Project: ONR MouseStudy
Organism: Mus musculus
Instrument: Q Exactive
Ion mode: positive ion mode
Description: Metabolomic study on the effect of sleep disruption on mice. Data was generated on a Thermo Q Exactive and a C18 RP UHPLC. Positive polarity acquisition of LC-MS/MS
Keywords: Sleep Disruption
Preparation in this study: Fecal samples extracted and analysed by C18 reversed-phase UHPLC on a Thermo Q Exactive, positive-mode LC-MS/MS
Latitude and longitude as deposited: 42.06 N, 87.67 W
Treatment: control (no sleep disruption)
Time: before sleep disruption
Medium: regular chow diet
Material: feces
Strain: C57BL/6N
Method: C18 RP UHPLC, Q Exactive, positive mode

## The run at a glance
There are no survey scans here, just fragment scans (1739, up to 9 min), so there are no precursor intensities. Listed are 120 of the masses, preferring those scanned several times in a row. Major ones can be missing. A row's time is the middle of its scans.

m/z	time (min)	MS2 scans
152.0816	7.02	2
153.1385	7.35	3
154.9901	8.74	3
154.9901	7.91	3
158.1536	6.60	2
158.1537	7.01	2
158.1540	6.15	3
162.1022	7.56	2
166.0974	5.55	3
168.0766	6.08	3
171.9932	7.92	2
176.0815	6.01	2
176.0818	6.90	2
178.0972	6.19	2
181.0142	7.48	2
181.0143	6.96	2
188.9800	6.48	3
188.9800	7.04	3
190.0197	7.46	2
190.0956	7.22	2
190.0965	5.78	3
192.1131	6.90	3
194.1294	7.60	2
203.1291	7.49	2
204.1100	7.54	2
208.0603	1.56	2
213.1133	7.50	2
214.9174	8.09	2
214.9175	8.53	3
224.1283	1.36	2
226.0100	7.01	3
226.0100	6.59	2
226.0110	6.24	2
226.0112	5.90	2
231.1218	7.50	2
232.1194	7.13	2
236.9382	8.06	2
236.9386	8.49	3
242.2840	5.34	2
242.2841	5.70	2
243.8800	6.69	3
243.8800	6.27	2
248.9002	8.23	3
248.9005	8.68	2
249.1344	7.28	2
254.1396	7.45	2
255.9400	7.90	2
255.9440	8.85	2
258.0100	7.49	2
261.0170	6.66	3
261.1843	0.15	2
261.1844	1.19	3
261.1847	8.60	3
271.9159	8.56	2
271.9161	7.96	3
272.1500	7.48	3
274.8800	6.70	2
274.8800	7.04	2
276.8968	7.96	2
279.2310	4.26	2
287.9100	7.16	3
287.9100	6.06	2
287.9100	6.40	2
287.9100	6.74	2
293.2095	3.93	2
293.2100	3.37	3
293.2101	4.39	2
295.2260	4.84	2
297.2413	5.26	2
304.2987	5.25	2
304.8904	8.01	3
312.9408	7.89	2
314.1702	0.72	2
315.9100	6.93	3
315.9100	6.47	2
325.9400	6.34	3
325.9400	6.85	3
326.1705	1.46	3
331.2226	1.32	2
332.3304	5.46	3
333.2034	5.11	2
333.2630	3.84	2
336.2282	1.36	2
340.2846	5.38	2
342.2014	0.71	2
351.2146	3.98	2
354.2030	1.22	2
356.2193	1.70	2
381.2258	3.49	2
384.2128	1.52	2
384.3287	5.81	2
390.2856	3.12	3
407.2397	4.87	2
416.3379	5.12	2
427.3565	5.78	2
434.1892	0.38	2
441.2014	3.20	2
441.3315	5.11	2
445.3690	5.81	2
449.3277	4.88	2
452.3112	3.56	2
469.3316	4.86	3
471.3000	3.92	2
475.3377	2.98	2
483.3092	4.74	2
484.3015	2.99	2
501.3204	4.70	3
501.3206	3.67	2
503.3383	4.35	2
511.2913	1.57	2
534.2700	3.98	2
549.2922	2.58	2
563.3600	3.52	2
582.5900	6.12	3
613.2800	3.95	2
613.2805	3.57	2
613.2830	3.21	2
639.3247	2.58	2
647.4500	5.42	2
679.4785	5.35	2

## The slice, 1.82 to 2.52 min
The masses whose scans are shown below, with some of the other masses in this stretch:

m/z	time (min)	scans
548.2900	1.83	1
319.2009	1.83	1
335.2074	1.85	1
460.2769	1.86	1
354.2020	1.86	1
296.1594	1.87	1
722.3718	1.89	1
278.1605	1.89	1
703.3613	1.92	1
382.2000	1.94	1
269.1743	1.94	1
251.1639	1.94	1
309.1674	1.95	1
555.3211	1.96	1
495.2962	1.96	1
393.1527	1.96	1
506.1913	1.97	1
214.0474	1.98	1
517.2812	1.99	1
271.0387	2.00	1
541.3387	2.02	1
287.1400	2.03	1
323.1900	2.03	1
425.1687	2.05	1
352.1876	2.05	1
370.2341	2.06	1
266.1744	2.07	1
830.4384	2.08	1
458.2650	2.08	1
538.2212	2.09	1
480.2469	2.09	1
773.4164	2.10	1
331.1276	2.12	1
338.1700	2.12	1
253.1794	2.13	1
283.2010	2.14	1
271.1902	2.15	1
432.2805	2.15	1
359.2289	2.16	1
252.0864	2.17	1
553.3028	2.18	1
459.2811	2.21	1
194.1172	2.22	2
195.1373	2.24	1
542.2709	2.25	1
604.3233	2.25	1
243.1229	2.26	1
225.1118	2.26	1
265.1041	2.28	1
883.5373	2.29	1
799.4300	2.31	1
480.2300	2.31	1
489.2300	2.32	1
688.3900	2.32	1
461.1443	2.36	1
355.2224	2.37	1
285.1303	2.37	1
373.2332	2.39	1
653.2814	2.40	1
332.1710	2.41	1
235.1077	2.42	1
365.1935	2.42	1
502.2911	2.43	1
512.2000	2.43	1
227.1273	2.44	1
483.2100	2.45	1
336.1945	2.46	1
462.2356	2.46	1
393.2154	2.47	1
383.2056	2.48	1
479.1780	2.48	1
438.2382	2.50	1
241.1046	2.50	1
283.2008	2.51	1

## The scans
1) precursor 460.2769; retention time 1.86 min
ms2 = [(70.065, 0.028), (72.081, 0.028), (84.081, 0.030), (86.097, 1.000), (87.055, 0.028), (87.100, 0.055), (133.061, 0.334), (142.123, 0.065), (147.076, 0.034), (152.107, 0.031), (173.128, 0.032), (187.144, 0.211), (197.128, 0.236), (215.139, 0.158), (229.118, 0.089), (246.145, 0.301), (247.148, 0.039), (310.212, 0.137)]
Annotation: Likely formula C20H37N5O7 ([M+H]+, ion C20H38N5O7+).
Peaks:
310.212 C16H28N3O3+
246.145 C10H20N3O4+
229.118 C10H17N2O4+
215.139 C10H19N2O3+
197.128 C10H17N2O2+
187.144 C9H19N2O2+
142.123 C8H16NO+
133.061 C4H9N2O3+
86.097 C5H12N+

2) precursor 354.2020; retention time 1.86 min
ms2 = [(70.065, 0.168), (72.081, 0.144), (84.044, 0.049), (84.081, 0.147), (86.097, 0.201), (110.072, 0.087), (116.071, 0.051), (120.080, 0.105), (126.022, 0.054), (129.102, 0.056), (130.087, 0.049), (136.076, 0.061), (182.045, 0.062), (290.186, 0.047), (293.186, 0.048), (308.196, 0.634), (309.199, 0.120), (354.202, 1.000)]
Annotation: Best ion formula, uncertain: C15H29N3NaO5+. Another ion of the same compound would help confirm this.
Peaks:
354.202 C15H29N3NaO5+ precursor
308.196 C14H27N3NaO3+ (CH2O2 lost)
290.186 C14H25N3NaO2+ (CH2O2 + H2O lost)
182.045 C8H8NO4+
136.076 C8H10NO+
130.087 C6H12NO2+
129.102 C6H13N2O+
120.080 C8H10N+
116.071 C5H10NO2+
110.072 C5H8N3+
86.097 C5H12N+
84.081 C5H10N+
84.044 C4H6NO+
72.081 C4H10N+
70.065 C4H8N+

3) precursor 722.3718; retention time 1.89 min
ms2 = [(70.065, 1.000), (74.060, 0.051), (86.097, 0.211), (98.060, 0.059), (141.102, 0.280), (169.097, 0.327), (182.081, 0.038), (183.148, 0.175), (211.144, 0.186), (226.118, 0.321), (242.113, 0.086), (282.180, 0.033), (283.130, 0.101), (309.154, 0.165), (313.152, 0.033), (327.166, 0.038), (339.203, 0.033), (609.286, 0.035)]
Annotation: Likely formula C33H51N7O11 ([M+H]+, ion C33H52N7O11+).
Ranked candidates for C33H51N7O11 [M+H]+:
0.16 CC(C)CC(N)C(=O)N1CCCC1C(=O)NC(C)C(=O)NCC(=O)NC(C(=O)NC(C(=O)NC(Cc1ccc(O)cc1)C(=O)O)C(C)O)C(C)O (in silico)
0.84 not listed
Peaks:
242.113 C10H16N3O4+
226.118 C10H16N3O3+
211.144 C11H19N2O2+
183.148 C10H19N2O+
169.097 C8H13N2O2+
141.102 C7H13N2O+
98.060 C5H8NO+
86.097 C5H12N+
74.060 C3H8NO+
70.065 C4H8N+

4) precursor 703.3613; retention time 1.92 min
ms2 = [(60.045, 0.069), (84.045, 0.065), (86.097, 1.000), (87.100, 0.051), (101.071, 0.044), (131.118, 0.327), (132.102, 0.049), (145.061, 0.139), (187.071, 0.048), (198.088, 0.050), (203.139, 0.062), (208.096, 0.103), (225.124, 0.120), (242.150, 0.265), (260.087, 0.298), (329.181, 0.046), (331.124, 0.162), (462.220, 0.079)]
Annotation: Likely formula C29H50N8O12 ([M+H]+, ion C29H51N8O12+).
Peaks:
462.220 C18H32N5O9+
242.150 C11H20N3O3+
225.124 C11H17N2O3+
208.096 C11H14NO3+
203.139 C9H19N2O3+
198.088 C8H12N3O3+
145.061 C5H9N2O3+
132.102 C6H14NO2+
131.118 C6H15N2O+
101.071 C4H9N2O+
86.097 C5H12N+
84.045 C4H6NO+
60.045 C2H6NO+

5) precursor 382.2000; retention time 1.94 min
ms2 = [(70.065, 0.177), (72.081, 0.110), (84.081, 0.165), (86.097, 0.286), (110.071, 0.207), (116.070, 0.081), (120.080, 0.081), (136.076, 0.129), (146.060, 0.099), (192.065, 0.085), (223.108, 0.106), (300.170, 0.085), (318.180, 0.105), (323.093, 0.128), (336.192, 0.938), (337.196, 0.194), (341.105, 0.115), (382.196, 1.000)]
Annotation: Likely formula C18H27N3O6 ([M+H]+, ion C18H28N3O6+). A better scan would help confirm this.
Peaks:
382.196 C18H28N3O6+ precursor
336.192 C17H26N3O4+ (CH2O2 lost)
318.180 C17H24N3O3+ (CH2O2 + H2O lost)
300.170 C17H22N3O2+
223.108 C11H15N2O3+
192.065 C10H10NO3+
146.060 C9H8NO+
136.076 C8H10NO+
120.080 C8H10N+
116.070 C5H10NO2+
110.071 C5H8N3+
86.097 C5H12N+
84.081 C5H10N+
72.081 C4H10N+
70.065 C4H8N+

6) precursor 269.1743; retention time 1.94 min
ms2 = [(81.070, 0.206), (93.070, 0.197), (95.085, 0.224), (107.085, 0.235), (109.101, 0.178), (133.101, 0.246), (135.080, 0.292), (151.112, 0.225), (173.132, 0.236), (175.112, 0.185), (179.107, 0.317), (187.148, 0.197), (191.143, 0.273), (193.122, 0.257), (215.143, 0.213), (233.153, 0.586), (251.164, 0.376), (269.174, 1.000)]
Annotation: Losses from the precursor: H2O to 251.164, 2 H2O to 233.153, 3 H2O to 215.143. Low-mass fragments fit 133.101 C10H13+, 109.101 C8H13+, 107.085 C8H11+, 95.085 C7H11+, 93.070 C7H9+, 81.070 C6H9+.

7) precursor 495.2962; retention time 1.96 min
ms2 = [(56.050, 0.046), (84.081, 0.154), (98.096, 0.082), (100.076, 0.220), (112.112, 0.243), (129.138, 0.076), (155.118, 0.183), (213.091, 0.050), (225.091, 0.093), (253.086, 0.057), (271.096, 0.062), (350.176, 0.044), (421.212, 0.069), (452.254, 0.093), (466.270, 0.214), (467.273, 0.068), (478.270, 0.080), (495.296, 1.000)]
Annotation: Likely formula C28H38N4O4 ([M+H]+, ion C28H39N4O4+).
Ranked candidates for C28H38N4O4 [M+H]+:
0.18 O=C1CC2NCCCNCCCCN(CCCN1)C(=O)CCc1ccc(O)c(c1)Oc1ccc2cc1 (in silico)
0.82 not listed
Peaks:
495.296 C28H39N4O4+ precursor
478.270 C28H36N3O4+ (NH3 lost)
466.270 C27H36N3O4+ (CH3N lost)
452.254 C26H34N3O4+ (C2H5N lost)
421.212 C25H29N2O4+ (C3H10N2 lost)
350.176 C22H24NO3+
271.096 C16H15O4+
253.086 C16H13O3+
225.091 C15H13O2+
213.091 C14H13O2+
155.118 C8H15N2O+
129.138 C7H17N2+
112.112 C7H14N+
100.076 C5H10NO+
98.096 C6H12N+
84.081 C5H10N+
56.050 C3H6N+

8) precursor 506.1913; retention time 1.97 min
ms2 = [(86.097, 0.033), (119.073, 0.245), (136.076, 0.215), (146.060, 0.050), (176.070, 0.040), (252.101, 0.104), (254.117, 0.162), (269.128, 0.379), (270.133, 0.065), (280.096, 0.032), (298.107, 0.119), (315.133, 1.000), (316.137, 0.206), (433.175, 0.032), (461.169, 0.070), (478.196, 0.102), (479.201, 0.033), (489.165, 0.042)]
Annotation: Likely formula C27H27N3O7 ([M+H]+, ion C27H28N3O7+). Class: Carboxylic acids and derivatives.
Ranked candidates for C27H27N3O7 [M+H]+:
0.14 NC1Cc2ccc(O)c(c2)Oc2ccc(cc2)CC(C(=O)O)NC(=O)C(Cc2ccc(O)cc2)NC1=O (in silico)
0.03 NC1Cc2ccc(cc2)Oc2cc(ccc2O)CC(C(=O)O)N=C(O)C(Cc2ccc(O)cc2)N=C1O (in silico)
0.83 not listed
Peaks:
489.165 C27H25N2O7+ (NH3 lost)
478.196 C26H28N3O6+ (CO lost)
461.169 C26H25N2O6+ (CH3NO lost)
315.133 C17H19N2O4+
298.107 C17H16NO4+
269.128 C16H17N2O2+
254.117 C16H16NO2+
252.101 C16H14NO2+
176.070 C10H10NO2+
146.060 C9H8NO+
136.076 C8H10NO+
119.073 C8H9N+•

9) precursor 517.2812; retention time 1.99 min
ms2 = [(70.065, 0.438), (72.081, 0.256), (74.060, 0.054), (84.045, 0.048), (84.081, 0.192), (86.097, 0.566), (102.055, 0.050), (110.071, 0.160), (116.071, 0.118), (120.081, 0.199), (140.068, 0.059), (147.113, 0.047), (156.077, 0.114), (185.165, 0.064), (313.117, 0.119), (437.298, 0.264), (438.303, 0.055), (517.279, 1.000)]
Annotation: Comes out with scan 7, and together they fit one molecule, C28H38N4O4, as [M+H]+ there and [M+Na]+ here. From this scan alone: Low-mass fragments fit 120.081 C8H10N+, 116.071 C5H10NO2+, 102.055 C4H8NO2+, 86.097 C5H12N+, 84.081 C5H10N+, 84.045 C4H6NO+, 74.060 C3H8NO+, 72.081 C4H10N+, 70.065 C4H8N+. Often a marker: 120.081 (phenylalanine immonium), 86.097 (leucine or isoleucine immonium), 84.081 (lysine or pipecolate immonium); isomers are possible.

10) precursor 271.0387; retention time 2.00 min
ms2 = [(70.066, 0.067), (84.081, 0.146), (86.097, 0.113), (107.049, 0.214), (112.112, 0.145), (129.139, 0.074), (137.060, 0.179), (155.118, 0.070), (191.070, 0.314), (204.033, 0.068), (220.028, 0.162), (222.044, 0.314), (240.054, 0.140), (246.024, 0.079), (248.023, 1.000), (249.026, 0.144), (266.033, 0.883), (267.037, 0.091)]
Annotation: Low-mass fragments fit 70.066 C4H8N+.

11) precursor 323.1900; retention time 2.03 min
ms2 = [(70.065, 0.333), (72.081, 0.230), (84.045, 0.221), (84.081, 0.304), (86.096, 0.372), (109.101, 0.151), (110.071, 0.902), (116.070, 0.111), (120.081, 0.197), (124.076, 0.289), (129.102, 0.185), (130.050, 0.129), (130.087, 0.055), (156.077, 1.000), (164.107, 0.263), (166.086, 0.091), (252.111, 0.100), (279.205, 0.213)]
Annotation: Low-mass fragments fit 130.050 C5H8NO3+, 120.081 C8H10N+, 116.070 C5H10NO2+, 109.101 C8H13+, 86.096 C5H12N+, 84.081 C5H10N+, 84.045 C4H6NO+, 72.081 C4H10N+, 70.065 C4H8N+. Often a marker: 120.081 (phenylalanine immonium), 86.096 (leucine or isoleucine immonium), 84.081 (lysine or pipecolate immonium); isomers are possible.

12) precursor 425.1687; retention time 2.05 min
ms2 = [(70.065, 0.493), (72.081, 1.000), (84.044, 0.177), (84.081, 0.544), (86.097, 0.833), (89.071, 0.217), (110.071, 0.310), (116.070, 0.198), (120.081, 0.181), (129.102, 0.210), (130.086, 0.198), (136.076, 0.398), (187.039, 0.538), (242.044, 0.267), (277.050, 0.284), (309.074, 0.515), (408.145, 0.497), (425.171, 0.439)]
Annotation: Best ion formula, uncertain: C23H25N2O6+. Another ion of the same compound would help confirm this.
Peaks:
425.171 C23H25N2O6+ precursor
408.145 C23H22NO6+ (NH3 lost)
309.074 C18H13O5+
277.050 C17H9O4+
242.044 C13H8NO4+
187.039 C11H7O3+
136.076 C8H10NO+
130.086 C6H12NO2+
129.102 C6H13N2O+
120.081 C8H10N+
116.070 C5H10NO2+
89.071 C3H9N2O+
86.097 C5H12N+
84.081 C5H10N+
84.044 C4H6NO+
72.081 C4H10N+
70.065 C4H8N+

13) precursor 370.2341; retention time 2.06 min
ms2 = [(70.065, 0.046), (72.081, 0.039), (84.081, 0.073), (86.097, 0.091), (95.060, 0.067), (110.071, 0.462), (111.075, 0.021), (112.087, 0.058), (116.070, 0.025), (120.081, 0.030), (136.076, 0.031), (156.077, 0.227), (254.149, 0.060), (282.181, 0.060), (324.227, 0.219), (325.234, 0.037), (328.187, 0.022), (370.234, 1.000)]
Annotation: Best ion formula, uncertain: C18H32N3O5+.
Peaks:
370.234 C18H32N3O5+ precursor
328.187 C15H26N3O5+ (C3H6 lost)
324.227 C17H30N3O3+ (CH2O2 lost)
282.181 C14H24N3O3+ (C4H8O2 lost)
254.149 C12H20N3O3+
156.077 C6H10N3O2+
136.076 C8H10NO+
120.081 C8H10N+
116.070 C5H10NO2+
112.087 C5H10N3+
110.071 C5H8N3+
95.060 C5H7N2+
86.097 C5H12N+
84.081 C5H10N+
72.081 C4H10N+
70.065 C4H8N+

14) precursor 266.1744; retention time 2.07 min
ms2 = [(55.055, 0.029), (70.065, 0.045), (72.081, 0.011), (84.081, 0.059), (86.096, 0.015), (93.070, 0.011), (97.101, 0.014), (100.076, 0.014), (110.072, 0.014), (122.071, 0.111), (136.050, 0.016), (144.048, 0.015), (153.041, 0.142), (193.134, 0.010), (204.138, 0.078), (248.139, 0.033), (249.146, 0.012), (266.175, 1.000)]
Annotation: Ion formula C15H24NO3+; adduct and structure open.
Peaks:
266.175 C15H24NO3+ precursor
204.138 C13H18NO+ (C2H6O2 lost)
153.041 C7H7NO3+•
100.076 C5H10NO+
97.101 C7H13+
93.070 C7H9+
86.096 C5H12N+
84.081 C5H10N+
72.081 C4H10N+
70.065 C4H8N+
55.055 C4H7+

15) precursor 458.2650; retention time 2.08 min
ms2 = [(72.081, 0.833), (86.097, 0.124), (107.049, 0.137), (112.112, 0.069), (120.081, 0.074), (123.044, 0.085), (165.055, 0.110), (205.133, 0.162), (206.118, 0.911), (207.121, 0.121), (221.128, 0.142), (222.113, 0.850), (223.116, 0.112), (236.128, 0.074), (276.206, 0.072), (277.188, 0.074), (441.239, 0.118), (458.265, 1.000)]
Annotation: Likely formula C25H35N3O5 ([M+H]+, ion C25H36N3O5+). Class: Phenols.
Ranked candidates for C25H35N3O5 [M+H]+:
0.10 NCCCCN(CCCNC(=O)CCc1ccc(O)cc1)C(=O)CCc1ccc(O)c(O)c1 (in silico)
0.06 NCCCCN(CCCNC(=O)CCc1ccc(O)c(O)c1)C(=O)CCc1ccc(O)cc1 (in silico)
0.84 not listed
Peaks:
458.265 C25H36N3O5+ precursor
441.239 C25H33N2O5+ (NH3 lost)
276.206 C16H26N3O+
236.128 C13H18NO3+
222.113 C12H16NO3+
221.128 C12H17N2O2+
206.118 C12H16NO2+
205.133 C12H17N2O+
165.055 C9H9O3+
123.044 C7H7O2+
120.081 C8H10N+
112.112 C7H14N+
107.049 C7H7O+
86.097 C5H12N+
72.081 C4H10N+

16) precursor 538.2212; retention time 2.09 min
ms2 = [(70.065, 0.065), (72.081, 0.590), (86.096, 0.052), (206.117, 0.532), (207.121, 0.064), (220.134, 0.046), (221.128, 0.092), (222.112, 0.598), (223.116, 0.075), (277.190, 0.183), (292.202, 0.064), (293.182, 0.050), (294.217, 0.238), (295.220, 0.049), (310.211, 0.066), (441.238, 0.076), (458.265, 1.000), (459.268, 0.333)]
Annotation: Likely formula C25H35N3O8S ([M+H]+, ion C25H36N3O8S+).
Peaks:
458.265 C25H36N3O5+ (SO3 lost)
441.238 C25H33N2O5+ (H3NO3S lost)
310.211 C16H28N3O3+
294.217 C16H28N3O2+
292.202 C16H26N3O2+
277.190 C16H25N2O2+
222.112 C12H16NO3+
221.128 C12H17N2O2+
220.134 C13H18NO2+
206.117 C12H16NO2+
86.096 C5H12N+
72.081 C4H10N+
70.065 C4H8N+

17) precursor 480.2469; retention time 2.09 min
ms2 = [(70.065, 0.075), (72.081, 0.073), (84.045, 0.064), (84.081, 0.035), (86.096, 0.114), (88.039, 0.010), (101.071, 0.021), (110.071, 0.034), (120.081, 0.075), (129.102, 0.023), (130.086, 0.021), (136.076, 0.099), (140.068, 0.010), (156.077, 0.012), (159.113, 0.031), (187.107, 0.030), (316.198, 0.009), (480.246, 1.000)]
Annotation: Elutes with scan 15, and the two masses fit one molecule, C25H35N3O5, as [M+H]+ there and [M+Na]+ here. That would make the ion C25H35N3NaO5+.
Peaks:
480.246 C25H35N3NaO5+ precursor
316.198 C16H27N3NaO2+
187.107 C8H15N2O3+
159.113 C7H15N2O2+
156.077 C6H10N3O2+
140.068 C5H11NNaO2+
136.076 C8H10NO+
130.086 C6H12NO2+
129.102 C6H13N2O+
120.081 C8H10N+
110.071 C5H8N3+
101.071 C4H9N2O+
88.039 C3H6NO2+
86.096 C5H12N+
84.081 C5H10N+
84.045 C4H6NO+
72.081 C4H10N+
70.065 C4H8N+

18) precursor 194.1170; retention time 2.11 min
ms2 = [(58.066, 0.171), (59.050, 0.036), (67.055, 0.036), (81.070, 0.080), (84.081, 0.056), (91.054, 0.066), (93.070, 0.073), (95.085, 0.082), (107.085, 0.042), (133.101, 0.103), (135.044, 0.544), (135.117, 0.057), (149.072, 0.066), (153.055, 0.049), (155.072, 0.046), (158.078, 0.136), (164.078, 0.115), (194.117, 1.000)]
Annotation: Likely formula C11H15NO2 ([M+H]+, ion C11H16NO2+).
Ranked candidates for C11H15NO2 [M+H]+:
0.20 3,4-Methylenedioxy-N-methylamphetamine (MDMA), CNC(C)Cc1ccc2c(c1)OCO2
0.04 1,3-Benzodioxolylbutanamine, CCC(N)Cc1ccc2c(c1)OCO2
0.76 not listed
Peaks:
194.117 C11H16NO2+ precursor
135.117 C10H15+ (CHNO2 lost)
135.044 C8H7O2+ (C3H9N lost)
133.101 C10H13+ (CH3NO2 lost)
107.085 C8H11+ (C3H5NO2 lost)
95.085 C7H11+ (C4H5NO2 lost)
93.070 C7H9+
91.054 C7H7+
84.081 C5H10N+
81.070 C6H9+
67.055 C5H7+
59.050 C3H7O+
58.066 C3H8N+

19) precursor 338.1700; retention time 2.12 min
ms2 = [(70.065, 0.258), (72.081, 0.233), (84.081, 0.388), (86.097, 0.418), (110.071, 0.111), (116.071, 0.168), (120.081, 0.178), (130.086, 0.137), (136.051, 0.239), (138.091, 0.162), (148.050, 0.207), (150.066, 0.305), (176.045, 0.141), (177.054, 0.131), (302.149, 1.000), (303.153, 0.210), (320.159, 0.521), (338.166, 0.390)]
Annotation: Ion formula C16H24N3O5+; adduct and structure open.
Peaks:
320.159 C16H22N3O4+ (H2O lost)
302.149 C16H20N3O3+ (2 H2O lost)
177.054 C10H9O3+
176.045 C8H6N3O2+
150.066 C7H8N3O+
148.050 C7H6N3O+
138.091 C8H12NO+
136.051 C6H6N3O+
130.086 C6H12NO2+
120.081 C8H10N+
116.071 C5H10NO2+
110.071 C5H8N3+
86.097 C5H12N+
84.081 C5H10N+
72.081 C4H10N+
70.065 C4H8N+

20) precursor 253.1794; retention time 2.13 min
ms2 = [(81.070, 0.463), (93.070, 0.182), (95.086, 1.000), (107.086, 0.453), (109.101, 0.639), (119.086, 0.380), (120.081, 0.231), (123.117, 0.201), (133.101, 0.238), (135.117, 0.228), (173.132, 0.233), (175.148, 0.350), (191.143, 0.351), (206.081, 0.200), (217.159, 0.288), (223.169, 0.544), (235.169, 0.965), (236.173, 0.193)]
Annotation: The ion is best explained as C15H25O3+.
Peaks:
235.169 C15H23O2+ (H2O lost)
223.169 C14H23O2+ (CH2O lost)
217.159 C15H21O+ (2 H2O lost)
191.143 C13H19O+ (C2H6O2 lost)
175.148 C13H19+ (C2H6O3 lost)
173.132 C13H17+
135.117 C10H15+
133.101 C10H13+
123.117 C9H15+
119.086 C9H11+
109.101 C8H13+
107.086 C8H11+
95.086 C7H11+
93.070 C7H9+
81.070 C6H9+

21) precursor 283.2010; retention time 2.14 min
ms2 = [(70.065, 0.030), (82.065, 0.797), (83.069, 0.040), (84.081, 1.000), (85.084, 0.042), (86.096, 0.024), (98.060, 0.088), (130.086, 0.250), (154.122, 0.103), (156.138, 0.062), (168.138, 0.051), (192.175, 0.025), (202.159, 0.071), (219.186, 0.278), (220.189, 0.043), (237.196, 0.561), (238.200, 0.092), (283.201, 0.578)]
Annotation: Ion formula C15H27N2O3+; adduct and structure open. Class: Carboxylic acids and derivatives.
Peaks:
283.201 C15H27N2O3+ precursor
237.196 C14H25N2O+ (CH2O2 lost)
219.186 C14H23N2+ (CH2O2 + H2O lost)
202.159 C14H20N+
168.138 C10H18NO+
156.138 C9H18NO+
154.122 C9H16NO+
130.086 C6H12NO2+
98.060 C5H8NO+
84.081 C5H10N+
82.065 C5H8N+

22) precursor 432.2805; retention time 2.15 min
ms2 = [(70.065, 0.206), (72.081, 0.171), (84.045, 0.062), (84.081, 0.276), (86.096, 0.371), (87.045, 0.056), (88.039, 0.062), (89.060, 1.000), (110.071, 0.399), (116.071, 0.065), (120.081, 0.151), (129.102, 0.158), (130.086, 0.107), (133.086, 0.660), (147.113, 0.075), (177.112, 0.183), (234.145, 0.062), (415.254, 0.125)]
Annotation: Ion formula C18H42NO10+; adduct and structure open. Class: Organooxygen compounds.
Peaks:
415.254 C18H39O10+ (NH3 lost)
177.112 C8H17O4+
133.086 C6H13O3+
89.060 C4H9O2+
87.045 C4H7O2+

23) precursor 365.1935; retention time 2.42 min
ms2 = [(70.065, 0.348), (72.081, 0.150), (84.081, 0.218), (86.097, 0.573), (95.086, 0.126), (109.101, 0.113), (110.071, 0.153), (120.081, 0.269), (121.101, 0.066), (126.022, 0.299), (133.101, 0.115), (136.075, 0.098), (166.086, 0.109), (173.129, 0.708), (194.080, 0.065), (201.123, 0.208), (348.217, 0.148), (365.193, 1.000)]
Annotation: Low-mass fragments fit 133.101 C10H13+, 121.101 C9H13+, 120.081 C8H10N+, 109.101 C8H13+, 95.086 C7H11+, 86.097 C5H12N+, 84.081 C5H10N+, 72.081 C4H10N+, 70.065 C4H8N+. Often a marker: 120.081 (phenylalanine immonium), 86.097 (leucine or isoleucine immonium), 84.081 (lysine or pipecolate immonium); isomers are possible.

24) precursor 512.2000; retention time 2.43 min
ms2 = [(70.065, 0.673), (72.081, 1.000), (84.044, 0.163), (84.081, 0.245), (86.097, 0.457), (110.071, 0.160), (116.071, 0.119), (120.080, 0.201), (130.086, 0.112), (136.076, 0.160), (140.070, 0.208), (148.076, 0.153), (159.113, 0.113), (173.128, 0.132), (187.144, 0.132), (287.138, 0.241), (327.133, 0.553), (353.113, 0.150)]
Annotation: Best ion formula, uncertain: C26H30N3O8+. A better scan would help confirm this.
Peaks:
353.113 C19H17N2O5+
327.133 C18H19N2O4+
287.138 C16H19N2O3+
187.144 C9H19N2O2+
173.128 C8H17N2O2+
159.113 C7H15N2O2+
148.076 C9H10NO+
140.070 C7H10NO2+
136.076 C8H10NO+
130.086 C6H12NO2+
120.080 C8H10N+
116.071 C5H10NO2+
110.071 C5H8N3+
86.097 C5H12N+
84.081 C5H10N+
84.044 C4H6NO+
72.081 C4H10N+
70.065 C4H8N+

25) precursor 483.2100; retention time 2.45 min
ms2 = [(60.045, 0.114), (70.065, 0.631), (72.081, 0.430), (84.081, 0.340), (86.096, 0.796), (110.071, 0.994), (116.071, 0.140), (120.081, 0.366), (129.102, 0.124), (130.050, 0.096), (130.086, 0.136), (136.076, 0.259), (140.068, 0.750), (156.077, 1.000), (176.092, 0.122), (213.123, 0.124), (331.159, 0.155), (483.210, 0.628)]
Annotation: Low-mass fragments fit 130.050 C5H8NO3+, 120.081 C8H10N+, 116.071 C5H10NO2+, 86.096 C5H12N+, 84.081 C5H10N+, 72.081 C4H10N+, 70.065 C4H8N+, 60.045 C2H6NO+. Often a marker: 120.081 (phenylalanine immonium), 86.096 (leucine or isoleucine immonium), 84.081 (lysine or pipecolate immonium); isomers are possible.

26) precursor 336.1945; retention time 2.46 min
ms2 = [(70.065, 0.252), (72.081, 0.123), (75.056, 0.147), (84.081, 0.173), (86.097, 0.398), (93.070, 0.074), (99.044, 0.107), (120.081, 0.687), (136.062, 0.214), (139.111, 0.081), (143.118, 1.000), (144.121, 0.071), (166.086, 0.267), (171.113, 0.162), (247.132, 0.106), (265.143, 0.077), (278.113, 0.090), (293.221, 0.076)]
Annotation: Likely formula C17H25N3O4 ([M+H]+, ion C17H26N3O4+).
Ranked candidates for C17H25N3O4 [M+H]+:
0.23 Gly-Ile-Phe, CCC(C)C(NC(=O)CN)C(=O)NC(Cc1ccccc1)C(=O)O
0.13 Gly-Leu-Phe, CC(C)CC(NC(=O)CN)C(=O)NC(Cc1ccccc1)C(=O)O
0.64 not listed
Peaks:
278.113 C13H16N3O4+ (C4H10 lost)
265.143 C15H21O4+ (C2H5N3 lost)
247.132 C15H19O3+ (C2H7N3O lost)
171.113 C8H15N2O2+
166.086 C9H12NO2+
143.118 C7H15N2O+
139.111 C9H15O+
120.081 C8H10N+
99.044 C5H7O2+
93.070 C7H9+
86.097 C5H12N+
84.081 C5H10N+
75.056 C2H7N2O+
72.081 C4H10N+
70.065 C4H8N+

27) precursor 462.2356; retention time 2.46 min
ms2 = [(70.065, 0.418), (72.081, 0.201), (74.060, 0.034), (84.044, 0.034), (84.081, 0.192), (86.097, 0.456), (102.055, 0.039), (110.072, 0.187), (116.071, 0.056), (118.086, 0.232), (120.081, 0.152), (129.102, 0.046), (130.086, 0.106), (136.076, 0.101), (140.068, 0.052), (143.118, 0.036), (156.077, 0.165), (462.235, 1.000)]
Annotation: Likely formula C25H33N3O4 ([M+Na]+, ion C25H33N3NaO4+). Another ion of the same compound would help confirm this.
Peaks:
462.235 C25H33N3NaO4+ precursor
156.077 C6H10N3O2+
143.118 C7H15N2O+
140.068 C5H11NNaO2+
136.076 C8H10NO+
130.086 C6H12NO2+
129.102 C6H13N2O+
120.081 C8H10N+
118.086 C5H12NO2+
116.071 C5H10NO2+
110.072 C5H8N3+
102.055 C4H8NO2+
86.097 C5H12N+
84.081 C5H10N+
84.044 C4H6NO+
74.060 C3H8NO+
72.081 C4H10N+
70.065 C4H8N+

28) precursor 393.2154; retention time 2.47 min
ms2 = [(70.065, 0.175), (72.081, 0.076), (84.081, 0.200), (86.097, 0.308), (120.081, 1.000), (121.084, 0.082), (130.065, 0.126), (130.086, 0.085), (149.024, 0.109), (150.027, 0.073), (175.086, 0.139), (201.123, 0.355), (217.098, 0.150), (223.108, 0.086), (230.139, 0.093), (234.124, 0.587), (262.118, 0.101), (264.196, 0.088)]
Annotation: Tentatively Asn-Phe-Leu, CC(C)CC(NC(=O)C(Cc1ccccc1)NC(=O)C(N)CC(N)=O)C(=O)O or a related isomer (C19H28N4O5, [M+H]+). Class: Polypeptides.
Ranked candidates for C19H28N4O5 [M+H]+:
0.32 Asn-Phe-Leu, CC(C)CC(NC(=O)C(Cc1ccccc1)NC(=O)C(N)CC(N)=O)C(=O)O
0.09 Asn-Phe-Ile, CCC(C)C(NC(=O)C(Cc1ccccc1)NC(=O)C(N)CC(N)=O)C(=O)O
0.59 not listed
Peaks:
264.196 C16H26NO2+
262.118 C13H16N3O3+
234.124 C12H16N3O2+
230.139 C11H20NO4+
223.108 C11H15N2O3+
217.098 C12H13N2O2+
201.123 C9H17N2O3+
175.086 C10H11N2O+
149.024 C8H5O3+
130.086 C6H12NO2+
130.065 C9H8N+
120.081 C8H10N+
86.097 C5H12N+
84.081 C5H10N+
72.081 C4H10N+
70.065 C4H8N+

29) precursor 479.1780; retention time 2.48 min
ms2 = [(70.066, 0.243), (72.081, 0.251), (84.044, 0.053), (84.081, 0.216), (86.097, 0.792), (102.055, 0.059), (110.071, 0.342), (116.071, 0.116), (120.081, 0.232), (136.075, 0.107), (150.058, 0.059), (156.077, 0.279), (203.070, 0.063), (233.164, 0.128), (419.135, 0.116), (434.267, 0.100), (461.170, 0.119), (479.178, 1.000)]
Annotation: Best ion formula, uncertain: C24H28N2NaO7+. Another ion of the same compound would help confirm this.
Peaks:
479.178 C24H28N2NaO7+ precursor
461.170 C24H26N2NaO6+ (H2O lost)
419.135 C22H22NNaO6+•
233.164 C14H21N2O+
203.070 C12H11O3+
136.075 C8H10NO+
120.081 C8H10N+
116.071 C5H10NO2+
102.055 C4H8NO2+
86.097 C5H12N+
84.081 C5H10N+
84.044 C4H6NO+
72.081 C4H10N+
70.066 C4H8N+

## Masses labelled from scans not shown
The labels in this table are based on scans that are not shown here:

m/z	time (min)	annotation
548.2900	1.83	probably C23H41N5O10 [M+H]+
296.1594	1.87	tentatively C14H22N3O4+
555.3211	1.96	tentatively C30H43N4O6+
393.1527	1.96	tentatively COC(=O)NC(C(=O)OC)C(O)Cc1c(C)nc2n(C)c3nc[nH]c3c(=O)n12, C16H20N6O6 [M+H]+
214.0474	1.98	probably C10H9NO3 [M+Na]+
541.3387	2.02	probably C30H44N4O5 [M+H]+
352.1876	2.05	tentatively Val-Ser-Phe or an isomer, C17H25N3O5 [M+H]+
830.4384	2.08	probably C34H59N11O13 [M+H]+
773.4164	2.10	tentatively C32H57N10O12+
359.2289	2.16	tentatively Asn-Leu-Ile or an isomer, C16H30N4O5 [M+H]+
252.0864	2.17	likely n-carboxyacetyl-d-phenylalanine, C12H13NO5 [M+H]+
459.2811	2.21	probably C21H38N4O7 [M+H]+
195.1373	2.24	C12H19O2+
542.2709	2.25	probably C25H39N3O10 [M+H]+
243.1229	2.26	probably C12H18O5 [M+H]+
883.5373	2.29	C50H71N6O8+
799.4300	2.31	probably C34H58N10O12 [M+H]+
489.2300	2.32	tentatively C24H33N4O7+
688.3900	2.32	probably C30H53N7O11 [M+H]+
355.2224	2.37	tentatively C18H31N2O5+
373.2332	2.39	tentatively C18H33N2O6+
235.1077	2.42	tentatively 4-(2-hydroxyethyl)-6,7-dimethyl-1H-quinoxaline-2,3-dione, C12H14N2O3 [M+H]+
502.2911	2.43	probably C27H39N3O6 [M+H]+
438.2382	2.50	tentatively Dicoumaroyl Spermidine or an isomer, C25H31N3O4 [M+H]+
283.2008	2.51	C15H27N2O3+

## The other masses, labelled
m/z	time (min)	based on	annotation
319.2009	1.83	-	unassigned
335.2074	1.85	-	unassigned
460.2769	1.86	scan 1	probably C20H37N5O7 [M+H]+
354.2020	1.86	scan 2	tentatively C15H29N3NaO5+
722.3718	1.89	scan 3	probably C33H51N7O11 [M+H]+
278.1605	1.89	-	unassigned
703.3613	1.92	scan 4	probably C29H50N8O12 [M+H]+
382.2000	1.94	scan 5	probably C18H27N3O6 [M+H]+
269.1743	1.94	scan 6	unassigned
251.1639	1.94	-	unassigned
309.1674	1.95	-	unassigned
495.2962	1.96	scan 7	probably C28H38N4O4 [M+H]+
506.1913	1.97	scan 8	probably C27H27N3O7 [M+H]+
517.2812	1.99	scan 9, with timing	probably [M+Na]+ of the molecule that gives 495.2962 (C28H38N4O4)
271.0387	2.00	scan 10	unassigned
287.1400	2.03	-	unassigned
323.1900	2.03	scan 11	unassigned
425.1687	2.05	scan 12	tentatively C23H25N2O6+
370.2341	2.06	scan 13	tentatively C18H32N3O5+
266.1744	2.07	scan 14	C15H24NO3+
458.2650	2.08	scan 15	probably C25H35N3O5 [M+H]+
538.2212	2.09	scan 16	probably C25H35N3O8S [M+H]+
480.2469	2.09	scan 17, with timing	probably [M+Na]+ of the molecule that gives 458.2650 (C25H35N3O5)
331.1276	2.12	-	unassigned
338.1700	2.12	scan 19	C16H24N3O5+
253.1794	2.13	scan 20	C15H25O3+
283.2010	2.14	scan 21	C15H27N2O3+
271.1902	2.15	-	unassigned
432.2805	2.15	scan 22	C18H42NO10+
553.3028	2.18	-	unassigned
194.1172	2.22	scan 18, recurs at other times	probably C11H15NO2 [M+H]+ (perhaps background, or a peak's tail)
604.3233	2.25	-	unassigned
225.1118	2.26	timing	probably [M+H-H2O]+ of the molecule that gives 243.1229 (C12H18O5)
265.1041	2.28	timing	probably [M+Na]+ of the molecule that gives 243.1229 (C12H18O5)
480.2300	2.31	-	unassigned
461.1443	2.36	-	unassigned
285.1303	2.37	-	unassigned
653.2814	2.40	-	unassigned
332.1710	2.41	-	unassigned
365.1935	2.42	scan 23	unassigned
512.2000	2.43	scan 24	tentatively C26H30N3O8+
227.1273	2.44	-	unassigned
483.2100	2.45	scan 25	unassigned
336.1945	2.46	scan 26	probably C17H25N3O4 [M+H]+
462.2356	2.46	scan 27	probably C25H33N3O4 [M+Na]+
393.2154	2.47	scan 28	tentatively Asn-Phe-Leu or an isomer, C19H28N4O5 [M+H]+
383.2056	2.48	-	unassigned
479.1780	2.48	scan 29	tentatively C24H28N2NaO7+
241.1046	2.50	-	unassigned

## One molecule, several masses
- At 1.96 min, 2 masses probably come from one molecule, C28H38N4O4: 495.2962 [M+H]+ and 517.2812 [M+Na]+.
- At 2.08 min, 2 masses probably come from one molecule, C25H35N3O5: 458.2650 [M+H]+ and 480.2469 [M+Na]+.
- At 2.26 min, 3 masses probably come from one molecule, C12H18O5: 243.1229 [M+H]+, 265.1041 [M+Na]+ and 225.1118 [M+H-H2O]+.